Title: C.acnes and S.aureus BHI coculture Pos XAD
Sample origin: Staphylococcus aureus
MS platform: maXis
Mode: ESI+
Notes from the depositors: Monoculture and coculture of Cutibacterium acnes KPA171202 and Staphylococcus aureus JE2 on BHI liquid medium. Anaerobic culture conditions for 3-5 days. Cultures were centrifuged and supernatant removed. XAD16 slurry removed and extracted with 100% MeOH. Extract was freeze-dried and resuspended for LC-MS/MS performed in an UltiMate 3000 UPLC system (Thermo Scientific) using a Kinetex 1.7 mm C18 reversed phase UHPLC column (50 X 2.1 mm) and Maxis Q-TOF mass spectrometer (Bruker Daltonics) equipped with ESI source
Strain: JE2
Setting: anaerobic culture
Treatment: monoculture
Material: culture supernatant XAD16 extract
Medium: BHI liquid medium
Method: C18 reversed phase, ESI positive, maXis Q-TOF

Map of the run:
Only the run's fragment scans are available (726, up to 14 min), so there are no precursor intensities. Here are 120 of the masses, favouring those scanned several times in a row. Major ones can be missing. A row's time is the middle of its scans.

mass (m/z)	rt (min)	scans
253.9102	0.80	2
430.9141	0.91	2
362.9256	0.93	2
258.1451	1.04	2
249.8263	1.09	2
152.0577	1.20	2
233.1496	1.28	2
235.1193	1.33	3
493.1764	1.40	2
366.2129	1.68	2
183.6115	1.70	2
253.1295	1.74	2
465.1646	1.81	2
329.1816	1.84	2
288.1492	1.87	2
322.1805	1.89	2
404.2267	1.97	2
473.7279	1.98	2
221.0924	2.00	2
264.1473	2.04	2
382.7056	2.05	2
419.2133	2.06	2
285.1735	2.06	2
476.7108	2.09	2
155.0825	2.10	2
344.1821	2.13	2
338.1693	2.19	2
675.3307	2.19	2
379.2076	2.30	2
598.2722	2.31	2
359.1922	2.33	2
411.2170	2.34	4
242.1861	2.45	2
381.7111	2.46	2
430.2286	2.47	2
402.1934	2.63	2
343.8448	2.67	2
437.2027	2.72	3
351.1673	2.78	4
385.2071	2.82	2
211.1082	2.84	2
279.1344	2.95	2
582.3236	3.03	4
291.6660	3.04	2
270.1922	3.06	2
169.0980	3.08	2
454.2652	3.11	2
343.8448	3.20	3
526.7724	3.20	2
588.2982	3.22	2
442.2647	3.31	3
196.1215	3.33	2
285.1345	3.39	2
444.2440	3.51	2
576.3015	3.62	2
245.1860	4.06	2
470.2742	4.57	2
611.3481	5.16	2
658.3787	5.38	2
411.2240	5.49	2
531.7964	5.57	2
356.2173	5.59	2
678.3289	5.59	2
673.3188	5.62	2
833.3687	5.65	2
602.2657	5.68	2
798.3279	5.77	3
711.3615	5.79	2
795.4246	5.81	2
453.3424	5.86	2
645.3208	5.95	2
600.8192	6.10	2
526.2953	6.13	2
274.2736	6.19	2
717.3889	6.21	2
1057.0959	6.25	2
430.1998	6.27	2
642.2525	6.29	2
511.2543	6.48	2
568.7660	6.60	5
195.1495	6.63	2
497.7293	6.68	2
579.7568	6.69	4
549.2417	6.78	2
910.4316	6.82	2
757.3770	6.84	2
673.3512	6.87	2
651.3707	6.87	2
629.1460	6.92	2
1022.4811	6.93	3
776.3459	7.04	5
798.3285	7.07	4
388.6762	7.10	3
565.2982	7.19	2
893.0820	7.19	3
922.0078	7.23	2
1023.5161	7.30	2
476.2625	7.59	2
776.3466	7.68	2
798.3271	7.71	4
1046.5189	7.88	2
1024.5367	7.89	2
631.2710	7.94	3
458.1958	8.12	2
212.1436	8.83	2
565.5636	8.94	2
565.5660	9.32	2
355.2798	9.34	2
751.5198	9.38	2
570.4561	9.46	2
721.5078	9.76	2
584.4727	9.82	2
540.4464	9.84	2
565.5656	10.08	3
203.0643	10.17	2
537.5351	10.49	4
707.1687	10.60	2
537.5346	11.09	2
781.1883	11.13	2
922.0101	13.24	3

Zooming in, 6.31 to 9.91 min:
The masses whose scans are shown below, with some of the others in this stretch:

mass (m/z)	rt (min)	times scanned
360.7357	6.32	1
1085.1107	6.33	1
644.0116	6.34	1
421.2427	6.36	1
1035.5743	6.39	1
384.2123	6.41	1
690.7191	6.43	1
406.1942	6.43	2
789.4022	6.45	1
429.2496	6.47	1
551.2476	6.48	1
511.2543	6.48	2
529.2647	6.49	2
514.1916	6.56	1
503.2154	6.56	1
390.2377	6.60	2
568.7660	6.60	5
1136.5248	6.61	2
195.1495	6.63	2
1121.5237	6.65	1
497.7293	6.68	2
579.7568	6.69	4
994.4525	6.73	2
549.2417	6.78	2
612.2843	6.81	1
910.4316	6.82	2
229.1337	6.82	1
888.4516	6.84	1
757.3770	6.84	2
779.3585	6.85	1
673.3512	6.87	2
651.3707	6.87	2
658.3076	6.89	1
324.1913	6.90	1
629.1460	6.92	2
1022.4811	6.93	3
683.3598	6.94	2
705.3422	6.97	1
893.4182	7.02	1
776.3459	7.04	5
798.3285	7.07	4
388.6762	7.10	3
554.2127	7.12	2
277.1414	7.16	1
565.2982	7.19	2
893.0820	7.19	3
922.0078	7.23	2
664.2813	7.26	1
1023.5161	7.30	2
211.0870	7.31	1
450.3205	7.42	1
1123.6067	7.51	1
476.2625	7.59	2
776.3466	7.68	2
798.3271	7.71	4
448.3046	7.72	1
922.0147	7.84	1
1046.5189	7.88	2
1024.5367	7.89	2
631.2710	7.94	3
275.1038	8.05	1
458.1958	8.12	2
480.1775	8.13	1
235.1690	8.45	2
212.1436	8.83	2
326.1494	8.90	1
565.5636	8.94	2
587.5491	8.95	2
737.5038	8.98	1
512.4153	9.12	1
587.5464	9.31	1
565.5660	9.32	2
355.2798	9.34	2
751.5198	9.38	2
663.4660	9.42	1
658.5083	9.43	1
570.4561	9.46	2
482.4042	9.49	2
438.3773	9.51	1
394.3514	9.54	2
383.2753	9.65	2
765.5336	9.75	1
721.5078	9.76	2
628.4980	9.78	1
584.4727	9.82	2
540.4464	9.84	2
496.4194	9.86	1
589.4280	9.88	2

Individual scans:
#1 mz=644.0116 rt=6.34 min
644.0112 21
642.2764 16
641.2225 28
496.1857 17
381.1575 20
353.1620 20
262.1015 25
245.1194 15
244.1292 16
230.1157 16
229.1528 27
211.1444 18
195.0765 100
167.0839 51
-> No formula scored well. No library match.

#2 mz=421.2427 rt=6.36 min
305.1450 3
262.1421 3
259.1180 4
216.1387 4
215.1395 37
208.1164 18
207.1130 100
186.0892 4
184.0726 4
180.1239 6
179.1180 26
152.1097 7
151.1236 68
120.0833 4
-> Likely formula C21H32N4O5 ([M+H]+, ion C21H33N4O5+).
Annotated peaks:
  m/z 259.1180 C13H15N4O2+
  m/z 216.1387 C14H18NO+
  m/z 215.1395 C10H19N2O3+
  m/z 207.1130 C11H15N2O2+
  m/z 179.1180 C10H15N2O+

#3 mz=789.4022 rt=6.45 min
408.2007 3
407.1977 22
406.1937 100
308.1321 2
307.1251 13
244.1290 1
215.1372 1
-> Best ion formula, uncertain: C36H58N6NaO12+.

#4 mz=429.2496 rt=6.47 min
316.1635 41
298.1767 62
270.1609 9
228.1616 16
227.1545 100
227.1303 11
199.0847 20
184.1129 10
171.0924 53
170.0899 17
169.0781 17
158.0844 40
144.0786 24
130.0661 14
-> Likely formula C23H32N4O4 ([M+H]+, ion C23H33N4O4+).
Annotated peaks:
  m/z 316.1635 C17H22N3O3+
  m/z 298.1767 C14H24N3O4+
  m/z 228.1616 C15H20N2+•
  m/z 227.1545 C15H19N2+
  m/z 227.1303 C15H17NO+•
  m/z 199.0847 C12H11N2O+

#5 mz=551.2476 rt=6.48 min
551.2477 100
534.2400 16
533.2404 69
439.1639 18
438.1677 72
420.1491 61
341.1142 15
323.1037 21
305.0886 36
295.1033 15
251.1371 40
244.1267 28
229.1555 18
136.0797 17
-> Likely formula C27H36N4O7 ([M+Na]+, ion C27H36N4NaO7+). This scan alone may not settle the call.
Annotated peaks:
  m/z 551.2477 C27H36N4NaO7+ (precursor)
  m/z 534.2400 C27H35N4NaO6+•
  m/z 420.1491 C21H23N3NaO5+
  m/z 244.1267 C8H19N3NaO4+
  m/z 229.1555 C14H22NaO+

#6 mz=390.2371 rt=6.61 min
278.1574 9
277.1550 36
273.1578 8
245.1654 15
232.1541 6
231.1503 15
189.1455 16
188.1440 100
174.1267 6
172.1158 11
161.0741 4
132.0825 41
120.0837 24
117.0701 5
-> Best ion formula, uncertain: C21H32N3O4+.
Annotated peaks:
  m/z 277.1550 C15H21N2O3+
  m/z 273.1578 C16H21N2O2+
  m/z 245.1654 C15H21N2O+
  m/z 188.1440 C13H18N+
  m/z 174.1267 C12H16N+
  m/z 117.0701 C9H9+

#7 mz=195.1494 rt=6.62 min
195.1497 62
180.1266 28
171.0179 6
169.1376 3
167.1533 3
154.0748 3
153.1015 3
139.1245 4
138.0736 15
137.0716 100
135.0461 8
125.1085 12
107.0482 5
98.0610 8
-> Best ion formula, uncertain: C11H19N2O+. This scan alone may not settle the call.

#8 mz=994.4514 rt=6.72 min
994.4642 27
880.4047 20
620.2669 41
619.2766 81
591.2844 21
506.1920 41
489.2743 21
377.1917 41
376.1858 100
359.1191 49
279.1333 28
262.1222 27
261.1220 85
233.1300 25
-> Best ion formula, uncertain: C47H64N9O15+.
Annotated peaks:
  m/z 261.1220 C14H17N2O3+

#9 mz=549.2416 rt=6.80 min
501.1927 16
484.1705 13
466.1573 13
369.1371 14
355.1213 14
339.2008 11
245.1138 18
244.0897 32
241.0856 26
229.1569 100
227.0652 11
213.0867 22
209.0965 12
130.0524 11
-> No formula scored well. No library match.

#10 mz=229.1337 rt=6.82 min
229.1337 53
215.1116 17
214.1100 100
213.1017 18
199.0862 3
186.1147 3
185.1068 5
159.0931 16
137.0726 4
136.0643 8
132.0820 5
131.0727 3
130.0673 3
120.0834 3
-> [M+H]+ of C14H16N2O, probably Aureusimine B, CC(C)c1ncc(Cc2ccccc2)[nH]c1=O.
Annotated peaks:
  m/z 229.1337 C14H17N2O+ (precursor)
  m/z 214.1100 C13H14N2O+•
  m/z 213.1017 C13H13N2O+ loss of CH4
  m/z 185.1068 C12H13N2+ loss of C2H4O
Possible structures for C14H16N2O [M+H]+ (probability):
  Aureusimine B, CC(C)c1ncc(Cc2ccccc2)[nH]c1=O: 0.72
  something else: 0.28

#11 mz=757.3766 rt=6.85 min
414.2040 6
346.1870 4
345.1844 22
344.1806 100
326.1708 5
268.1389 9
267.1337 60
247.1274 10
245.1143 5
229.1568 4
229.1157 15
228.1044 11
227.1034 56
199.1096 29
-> Best ion formula, uncertain: C37H53N6O11+.
Annotated peaks:
  m/z 414.2040 C27H28NO3+
  m/z 344.1806 C15H26N3O6+
  m/z 326.1708 C15H24N3O5+
  m/z 247.1274 C10H19N2O5+
  m/z 245.1143 C11H13N6O+
  m/z 229.1157 C8H15N5O3+•
  m/z 227.1034 C11H11N6+
  m/z 199.1096 C12H13N3+•

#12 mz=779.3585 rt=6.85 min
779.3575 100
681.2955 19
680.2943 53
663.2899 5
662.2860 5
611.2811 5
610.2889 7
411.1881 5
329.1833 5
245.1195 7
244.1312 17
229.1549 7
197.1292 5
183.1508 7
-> Best ion formula, uncertain: C37H52N6NaO11+. Another ion of the same compound would help confirm this.
Annotated peaks:
  m/z 779.3575 C37H52N6NaO11+ (precursor)
  m/z 680.2943 C34H42N5O10+

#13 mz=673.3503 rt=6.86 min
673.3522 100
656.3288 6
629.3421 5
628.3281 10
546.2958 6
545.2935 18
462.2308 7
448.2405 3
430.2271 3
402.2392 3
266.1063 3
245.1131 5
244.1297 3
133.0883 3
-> Likely formula C31H50N6O9 ([M+Na]+, ion C31H50N6NaO9+).
Annotated peaks:
  m/z 628.3281 C30H47N5NaO8+ loss of CH3NO
  m/z 266.1063 C5H17N5NaO6+

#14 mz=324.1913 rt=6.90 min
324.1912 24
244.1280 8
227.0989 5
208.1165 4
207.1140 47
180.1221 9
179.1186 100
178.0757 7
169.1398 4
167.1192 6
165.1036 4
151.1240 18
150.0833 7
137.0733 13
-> Ion formula C16H26N3O4+; adduct and structure open. This scan alone may not settle the call.

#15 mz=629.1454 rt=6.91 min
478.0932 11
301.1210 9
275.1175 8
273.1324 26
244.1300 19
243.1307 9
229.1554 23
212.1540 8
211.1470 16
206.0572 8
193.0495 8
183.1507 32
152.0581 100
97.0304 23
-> Likely formula C20H25N10O12P ([M+H]+, ion C20H26N10O12P+).
Annotated peaks:
  m/z 229.1554 C11H21N2O3+
Possible structures for C20H25N10O12P [M+H]+ (probability):
  Nc1nc2c(ncn2C2OC(COP(=O)(O)OC3C(CO)OC(n4cnc5c(=O)[nH]c(N)nc54)C3O)C(O)C2O)c(=O)[nH]1: 0.21
  Nc1nc2c(ncn2C2OC(COP(=O)(O)OCC3OC(n4cnc5c(=O)[nH]c(N)nc54)C(O)C3O)C(O)C2O)c(=O)[nH]1: 0.14
  Nc1nc2c(ncn2C2OC(COP(=O)(O)OC3C(O)C(CO)OC3n3cnc4c(=O)[nH]c(N)nc43)C(O)C2O)c(=O)[nH]1: 0.10
  something else: 0.55

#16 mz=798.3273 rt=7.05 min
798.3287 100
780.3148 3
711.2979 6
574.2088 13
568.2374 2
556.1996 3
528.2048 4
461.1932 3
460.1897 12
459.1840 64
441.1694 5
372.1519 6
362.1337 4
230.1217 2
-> Likely formula C35H49N7O13 ([M+Na]+, ion C35H49N7NaO13+). Class: Polypeptides. Another ion of the same compound would help confirm this.
Annotated peaks:
  m/z 798.3287 C35H49N7NaO13+ (precursor)
  m/z 780.3148 C35H47N7NaO12+ loss of H2O

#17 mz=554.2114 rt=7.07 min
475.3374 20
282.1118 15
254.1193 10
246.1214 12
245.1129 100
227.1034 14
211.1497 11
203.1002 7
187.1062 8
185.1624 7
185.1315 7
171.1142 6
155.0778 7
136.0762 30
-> Best ion formula, uncertain: C28H32N3O9+. This scan alone may not settle the call.
Annotated peaks:
  m/z 282.1118 C17H16NO3+
  m/z 246.1214 C13H16N3O2+
  m/z 245.1129 C10H17N2O5+
  m/z 227.1034 C13H13N3O+•
  m/z 187.1062 C8H15N2O3+
  m/z 185.1315 C14H17+
  m/z 136.0762 C8H10NO+

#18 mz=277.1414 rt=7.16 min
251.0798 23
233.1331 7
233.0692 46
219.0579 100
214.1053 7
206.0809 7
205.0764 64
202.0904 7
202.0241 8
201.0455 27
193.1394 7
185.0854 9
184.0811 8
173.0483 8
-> Best ion formula, uncertain: C14H22NaO4+. Another ion of the same compound would help confirm this. Some main peaks are unassigned, so the spectrum may be mixed.

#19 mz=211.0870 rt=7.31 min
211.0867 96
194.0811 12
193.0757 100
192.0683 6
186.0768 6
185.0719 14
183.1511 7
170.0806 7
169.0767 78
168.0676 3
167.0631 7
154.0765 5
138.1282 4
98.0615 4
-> Ion formula C13H11N2O+; adduct and structure open. This scan alone may not settle the call.

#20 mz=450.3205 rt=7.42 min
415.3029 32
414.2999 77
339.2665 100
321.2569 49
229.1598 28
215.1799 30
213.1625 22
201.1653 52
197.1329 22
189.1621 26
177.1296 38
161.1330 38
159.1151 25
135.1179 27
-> Ion formula C26H44NO5+; adduct and structure open. This scan alone may not settle the call.

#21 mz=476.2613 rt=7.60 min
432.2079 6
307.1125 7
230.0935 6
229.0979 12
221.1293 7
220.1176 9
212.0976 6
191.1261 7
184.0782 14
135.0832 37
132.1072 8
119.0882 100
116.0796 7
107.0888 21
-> Best ion formula, uncertain: C26H38NO7+. This scan alone may not settle the call. Some main peaks are unassigned, so the spectrum may be mixed.

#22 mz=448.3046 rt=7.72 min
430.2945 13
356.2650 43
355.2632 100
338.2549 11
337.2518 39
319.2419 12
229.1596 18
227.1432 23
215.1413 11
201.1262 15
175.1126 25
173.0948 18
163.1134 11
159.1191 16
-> Likely formula C26H41NO5 ([M+H]+, ion C26H42NO5+). Class: Steroids and steroid derivatives.
Annotated peaks:
  m/z 430.2945 C26H40NO4+ loss of H2O
  m/z 355.2632 C24H35O2+ loss of C2H7NO3
  m/z 337.2518 C24H33O+
  m/z 319.2419 C24H31+
  m/z 227.1432 C16H19O+
  m/z 215.1413 C15H19O+
  m/z 201.1262 C14H17O+
  m/z 173.0948 C12H13O+
Possible structures for C26H41NO5 [M+H]+ (probability):
  7-oxo-glycolithocholate, CC(CCC(=O)NCC(=O)O)C1CCC2C3C(=O)CC4CC(O)CCC4(C)C3CCC12C: 0.11
  CC(CCC(=O)NCC(=O)O)C1CCC2C3CC(=O)C4CC(O)CCC4(C)C3CCC12C (in silico): 0.06
  something else: 0.83

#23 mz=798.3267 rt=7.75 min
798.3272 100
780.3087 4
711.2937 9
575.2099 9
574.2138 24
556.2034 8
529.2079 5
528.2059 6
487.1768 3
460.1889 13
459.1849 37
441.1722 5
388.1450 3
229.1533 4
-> Likely formula C35H49N7O13 ([M+Na]+, ion C35H49N7NaO13+). Another ion of the same compound would help confirm this.
Annotated peaks:
  m/z 798.3272 C35H49N7NaO13+ (precursor)
  m/z 229.1533 C11H21N2O3+

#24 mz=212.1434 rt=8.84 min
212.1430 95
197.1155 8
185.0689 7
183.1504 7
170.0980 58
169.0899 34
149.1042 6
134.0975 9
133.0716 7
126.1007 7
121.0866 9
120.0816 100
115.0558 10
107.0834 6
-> Ion formula C15H18N+; adduct and structure open. This scan alone may not settle the call.

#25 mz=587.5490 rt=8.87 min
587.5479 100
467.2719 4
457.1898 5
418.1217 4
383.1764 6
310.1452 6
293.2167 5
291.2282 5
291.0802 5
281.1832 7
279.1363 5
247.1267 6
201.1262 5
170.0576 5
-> Best ion formula, uncertain: C36H72N2NaO2+. Another ion of the same compound would help confirm this.

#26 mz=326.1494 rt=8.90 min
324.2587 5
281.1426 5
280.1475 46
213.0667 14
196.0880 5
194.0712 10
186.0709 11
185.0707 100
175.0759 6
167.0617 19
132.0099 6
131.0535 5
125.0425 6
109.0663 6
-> Likely formula C18H19N3O3 ([M+H]+, ion C18H20N3O3+). This scan alone may not settle the call.
Annotated peaks:
  m/z 194.0712 C12H8N3+
  m/z 185.0707 C11H9N2O+
Possible structures for C18H19N3O3 [M+H]+ (probability):
  CCC(C)C(NC(=O)c1cc2c(cn1)[nH]c1ccccc12)C(=O)O: 0.10
  CCC(C)C(NC(=O)c1nccc2c1[nH]c1ccccc12)C(=O)O (in silico): 0.09
  CC(C)CC(NC(=O)c1cc2c(cn1)[nH]c1ccccc12)C(=O)O: 0.04
  something else: 0.77

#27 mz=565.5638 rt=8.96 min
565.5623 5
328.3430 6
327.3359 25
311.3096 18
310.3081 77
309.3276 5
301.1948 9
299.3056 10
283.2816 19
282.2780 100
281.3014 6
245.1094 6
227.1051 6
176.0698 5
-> Best ion formula, uncertain: C36H73N2O2+.
Annotated peaks:
  m/z 565.5623 C36H73N2O2+ (precursor)
  m/z 327.3359 C20H43N2O+
  m/z 310.3081 C20H40NO+
  m/z 299.3056 C18H39N2O+
  m/z 282.2780 C18H36NO+
Possible structures for C36H72N2O2 [M+H]+ (probability):
  N-[2-(hexadecanoylamino)ethyl]octadecanamide, CCCCCCCCCCCCCCCCCC(=O)NCCNC(=O)CCCCCCCCCCCCCCC: 0.19
  N-[4-(hexadecanoylamino)butyl]hexadecanamide, CCCCCCCCCCCCCCCC(=O)NCCCCNC(=O)CCCCCCCCCCCCCCC: 0.15
  something else: 0.66

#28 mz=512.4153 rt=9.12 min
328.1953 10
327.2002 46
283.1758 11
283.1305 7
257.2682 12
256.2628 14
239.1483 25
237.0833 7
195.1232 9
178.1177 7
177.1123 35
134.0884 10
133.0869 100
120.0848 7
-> Likely formula C26H54O8 ([M+NH4]+, ion C26H58NO8+). This scan alone may not settle the call.
Annotated peaks:
  m/z 328.1953 C13H30NO8+
  m/z 327.2002 C14H31O8+
  m/z 283.1758 C12H27O7+
  m/z 256.2628 C16H34NO+
  m/z 239.1483 C10H23O6+
  m/z 195.1232 C8H19O5+
  m/z 177.1123 C8H17O4+
Possible structures for C26H54O8 [M+NH4]+ (probability):
  Dodecylheptaglycol, CCCCCCCCCCCCOCCOCCOCCOCCOCCOCCOCCO: 0.27
  something else: 0.73

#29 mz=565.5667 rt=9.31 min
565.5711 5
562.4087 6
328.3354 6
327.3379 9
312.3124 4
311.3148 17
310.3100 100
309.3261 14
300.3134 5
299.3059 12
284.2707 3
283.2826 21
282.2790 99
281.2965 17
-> Likely N-[2-(hexadecanoylamino)ethyl]octadecanamide, CCCCCCCCCCCCCCCCCC(=O)NCCNC(=O)CCCCCCCCCCCCCCC or a close isomer (C36H72N2O2, [M+H]+).
Annotated peaks:
  m/z 565.5711 C36H73N2O2+ (precursor)
  m/z 327.3379 C20H43N2O+
  m/z 310.3100 C20H40NO+
  m/z 309.3261 C20H41N2+
  m/z 299.3059 C18H39N2O+
  m/z 282.2790 C18H36NO+

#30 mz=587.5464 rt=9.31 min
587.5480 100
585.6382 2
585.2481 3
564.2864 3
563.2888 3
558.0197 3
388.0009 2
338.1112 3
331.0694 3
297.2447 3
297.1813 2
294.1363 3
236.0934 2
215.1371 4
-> Ion formula C36H72N2NaO2+; adduct and structure open. Another ion of the same compound would help confirm this.

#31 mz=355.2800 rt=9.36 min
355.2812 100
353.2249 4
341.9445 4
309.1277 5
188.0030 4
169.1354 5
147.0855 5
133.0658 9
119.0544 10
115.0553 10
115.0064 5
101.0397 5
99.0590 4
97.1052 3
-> Best ion formula, uncertain: C19H40NaO4+. Another ion of the same compound would help confirm this.

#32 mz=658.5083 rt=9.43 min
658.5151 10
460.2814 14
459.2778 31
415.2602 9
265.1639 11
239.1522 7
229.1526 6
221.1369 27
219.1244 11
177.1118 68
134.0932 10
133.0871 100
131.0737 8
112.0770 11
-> Best ion formula, uncertain: C33H72NO11+. This scan alone may not settle the call.
Annotated peaks:
  m/z 658.5151 C33H72NO11+ (precursor)
  m/z 459.2778 C20H43O11+
  m/z 265.1639 C12H25O6+
  m/z 221.1369 C10H21O5+
  m/z 219.1244 C13H17NO2+•
  m/z 177.1118 C8H17O4+

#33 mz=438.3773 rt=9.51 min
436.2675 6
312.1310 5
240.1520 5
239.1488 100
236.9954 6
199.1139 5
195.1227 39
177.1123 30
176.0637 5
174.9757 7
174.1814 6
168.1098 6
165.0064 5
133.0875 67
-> Ion formula C23H52NO6+; adduct and structure open. This scan alone may not settle the call.
Annotated peaks:
  m/z 239.1488 C10H23O6+
  m/z 195.1227 C8H19O5+

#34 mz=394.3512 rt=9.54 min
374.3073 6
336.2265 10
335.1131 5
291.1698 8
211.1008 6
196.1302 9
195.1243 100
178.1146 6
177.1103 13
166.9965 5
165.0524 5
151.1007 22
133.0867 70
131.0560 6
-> Best ion formula, uncertain: C21H48NO5+. This scan alone may not settle the call.

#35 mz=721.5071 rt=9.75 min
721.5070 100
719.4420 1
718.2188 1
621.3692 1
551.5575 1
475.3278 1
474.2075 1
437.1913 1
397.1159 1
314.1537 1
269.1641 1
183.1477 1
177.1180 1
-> Best ion formula, uncertain: C36H74NaO12+. Another ion of the same compound would help confirm this.

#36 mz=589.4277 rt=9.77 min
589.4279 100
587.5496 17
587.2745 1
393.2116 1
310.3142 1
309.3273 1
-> Best ion formula, uncertain: C30H62NaO9+. Another ion of the same compound would help confirm this.

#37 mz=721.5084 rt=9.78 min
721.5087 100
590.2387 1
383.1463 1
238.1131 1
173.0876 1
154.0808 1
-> Best ion formula, uncertain: C36H74NaO12+. Another ion of the same compound would help confirm this.

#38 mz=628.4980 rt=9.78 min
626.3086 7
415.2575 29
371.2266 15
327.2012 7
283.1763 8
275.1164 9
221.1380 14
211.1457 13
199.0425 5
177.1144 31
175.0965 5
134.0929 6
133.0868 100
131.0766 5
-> Best ion formula, uncertain: C32H70NO10+. This scan alone may not settle the call.

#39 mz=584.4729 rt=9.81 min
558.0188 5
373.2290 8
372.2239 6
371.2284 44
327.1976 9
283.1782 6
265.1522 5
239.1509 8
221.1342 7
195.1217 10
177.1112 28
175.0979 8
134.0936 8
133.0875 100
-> Best ion formula, uncertain: C30H66NO9+. Class: Organooxygen compounds.
Annotated peaks:
  m/z 372.2239 C15H34NO9+
  m/z 371.2284 C16H35O9+
  m/z 195.1217 C8H19O5+
  m/z 177.1112 C8H17O4+

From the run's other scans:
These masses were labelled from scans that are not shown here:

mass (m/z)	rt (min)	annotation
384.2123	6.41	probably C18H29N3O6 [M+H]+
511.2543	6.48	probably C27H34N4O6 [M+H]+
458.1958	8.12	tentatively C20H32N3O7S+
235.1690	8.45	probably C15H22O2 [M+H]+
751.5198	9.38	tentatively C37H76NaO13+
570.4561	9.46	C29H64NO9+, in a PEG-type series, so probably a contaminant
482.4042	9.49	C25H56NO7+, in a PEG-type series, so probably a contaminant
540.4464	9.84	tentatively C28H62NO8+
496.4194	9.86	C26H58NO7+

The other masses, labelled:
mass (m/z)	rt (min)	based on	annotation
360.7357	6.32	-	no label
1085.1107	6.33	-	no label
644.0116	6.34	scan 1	no label
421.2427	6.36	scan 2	probably C21H32N4O5 [M+H]+
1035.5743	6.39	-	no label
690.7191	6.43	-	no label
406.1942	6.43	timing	probably [M+Na]+ of the molecule that gives 384.2123 (C18H29N3O6)
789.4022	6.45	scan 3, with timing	probably [2M+Na]+ of the molecule that gives 384.2123 (C18H29N3O6)
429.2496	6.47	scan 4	probably C23H32N4O4 [M+H]+
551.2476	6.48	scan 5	probably C27H36N4O7 [M+Na]+
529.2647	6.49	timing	probably [M+H]+ of the molecule that gives 551.2476 (C27H36N4O7)
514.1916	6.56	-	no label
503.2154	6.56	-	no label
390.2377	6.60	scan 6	tentatively C21H32N3O4+
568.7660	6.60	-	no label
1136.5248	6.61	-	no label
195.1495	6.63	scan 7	tentatively C11H19N2O+
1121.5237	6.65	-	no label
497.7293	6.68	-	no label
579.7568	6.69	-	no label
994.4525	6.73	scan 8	tentatively C47H64N9O15+
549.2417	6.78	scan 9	no label
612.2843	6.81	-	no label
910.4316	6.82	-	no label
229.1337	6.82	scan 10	likely Aureusimine B, C14H16N2O [M+H]+
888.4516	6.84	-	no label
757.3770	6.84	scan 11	tentatively C37H53N6O11+
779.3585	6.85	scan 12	tentatively C37H52N6NaO11+
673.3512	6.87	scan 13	probably C31H50N6O9 [M+Na]+
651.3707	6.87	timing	probably [M+H]+ of the molecule that gives 673.3512 (C31H50N6O9)
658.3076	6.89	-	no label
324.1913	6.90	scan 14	probably C16H26N3O4+
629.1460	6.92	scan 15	probably C20H25N10O12P [M+H]+
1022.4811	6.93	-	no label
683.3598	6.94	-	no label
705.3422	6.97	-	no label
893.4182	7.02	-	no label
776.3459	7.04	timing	probably [M+H]+ of the molecule that gives 798.3285 (C35H49N7O13)
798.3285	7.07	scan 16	probably C35H49N7O13 [M+Na]+
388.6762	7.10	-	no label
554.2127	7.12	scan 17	tentatively C28H32N3O9+
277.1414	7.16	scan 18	tentatively C14H22NaO4+ (the spectrum may be mixed)
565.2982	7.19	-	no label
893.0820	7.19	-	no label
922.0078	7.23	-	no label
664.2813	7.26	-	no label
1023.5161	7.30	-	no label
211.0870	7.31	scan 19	probably C13H11N2O+
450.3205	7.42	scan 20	probably C26H44NO5+
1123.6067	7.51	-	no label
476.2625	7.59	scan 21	tentatively C26H38NO7+ (the spectrum may be mixed)
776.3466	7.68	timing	probably [M+H]+ of the molecule that gives 798.3271 (C35H49N7O13)
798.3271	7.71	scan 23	probably C35H49N7O13 [M+Na]+
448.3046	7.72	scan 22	probably C26H41NO5 [M+H]+
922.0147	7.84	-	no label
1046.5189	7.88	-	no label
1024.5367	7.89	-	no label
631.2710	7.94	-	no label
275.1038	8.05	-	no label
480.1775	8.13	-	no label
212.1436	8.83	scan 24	probably C15H18N+
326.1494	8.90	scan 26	probably C18H19N3O3 [M+H]+
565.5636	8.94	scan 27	tentatively C36H73N2O2+
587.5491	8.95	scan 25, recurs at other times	tentatively C36H72N2NaO2+ (perhaps background, or a peak's tail)
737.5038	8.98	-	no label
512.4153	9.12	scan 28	probably C26H54O8 [M+NH4]+
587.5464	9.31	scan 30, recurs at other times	probably C36H72N2NaO2+ (perhaps background, or a peak's tail)
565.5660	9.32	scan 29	likely N-[2-(hexadecanoylamino)ethyl]octadecanamide or an isomer, C36H72N2O2 [M+H]+, usually a lab contaminant
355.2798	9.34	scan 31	tentatively C19H40NaO4+
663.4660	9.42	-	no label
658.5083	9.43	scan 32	tentatively C33H72NO11+
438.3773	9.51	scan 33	probably C23H52NO6+, in a PEG-type series, so probably a contaminant
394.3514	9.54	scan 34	tentatively C21H48NO5+, in a PEG-type series, so probably a contaminant
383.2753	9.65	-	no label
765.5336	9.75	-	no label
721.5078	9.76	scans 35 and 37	tentatively C36H74NaO12+
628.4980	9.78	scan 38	tentatively C32H70NO10+
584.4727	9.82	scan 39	tentatively C30H66NO9+
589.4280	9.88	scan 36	tentatively C30H62NaO9+

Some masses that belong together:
- At 6.41 min, 3 masses probably come from one molecule, C18H29N3O6: 384.2123 [M+H]+, 406.1942 [M+Na]+ and 789.4022 [2M+Na]+.
- At 6.48 min, 2 masses probably come from one molecule, C27H36N4O7: 551.2476 [M+Na]+ and 529.2647 [M+H]+.
- At 6.87 min, 2 masses probably come from one molecule, C31H50N6O9: 673.3512 [M+Na]+ and 651.3707 [M+H]+.
- At 7.07 min, 2 masses probably come from one molecule, C35H49N7O13: 798.3285 [M+Na]+ and 776.3459 [M+H]+.
- At 7.71 min, 2 masses probably come from one molecule, C35H49N7O13: 798.3271 [M+Na]+ and 776.3466 [M+H]+.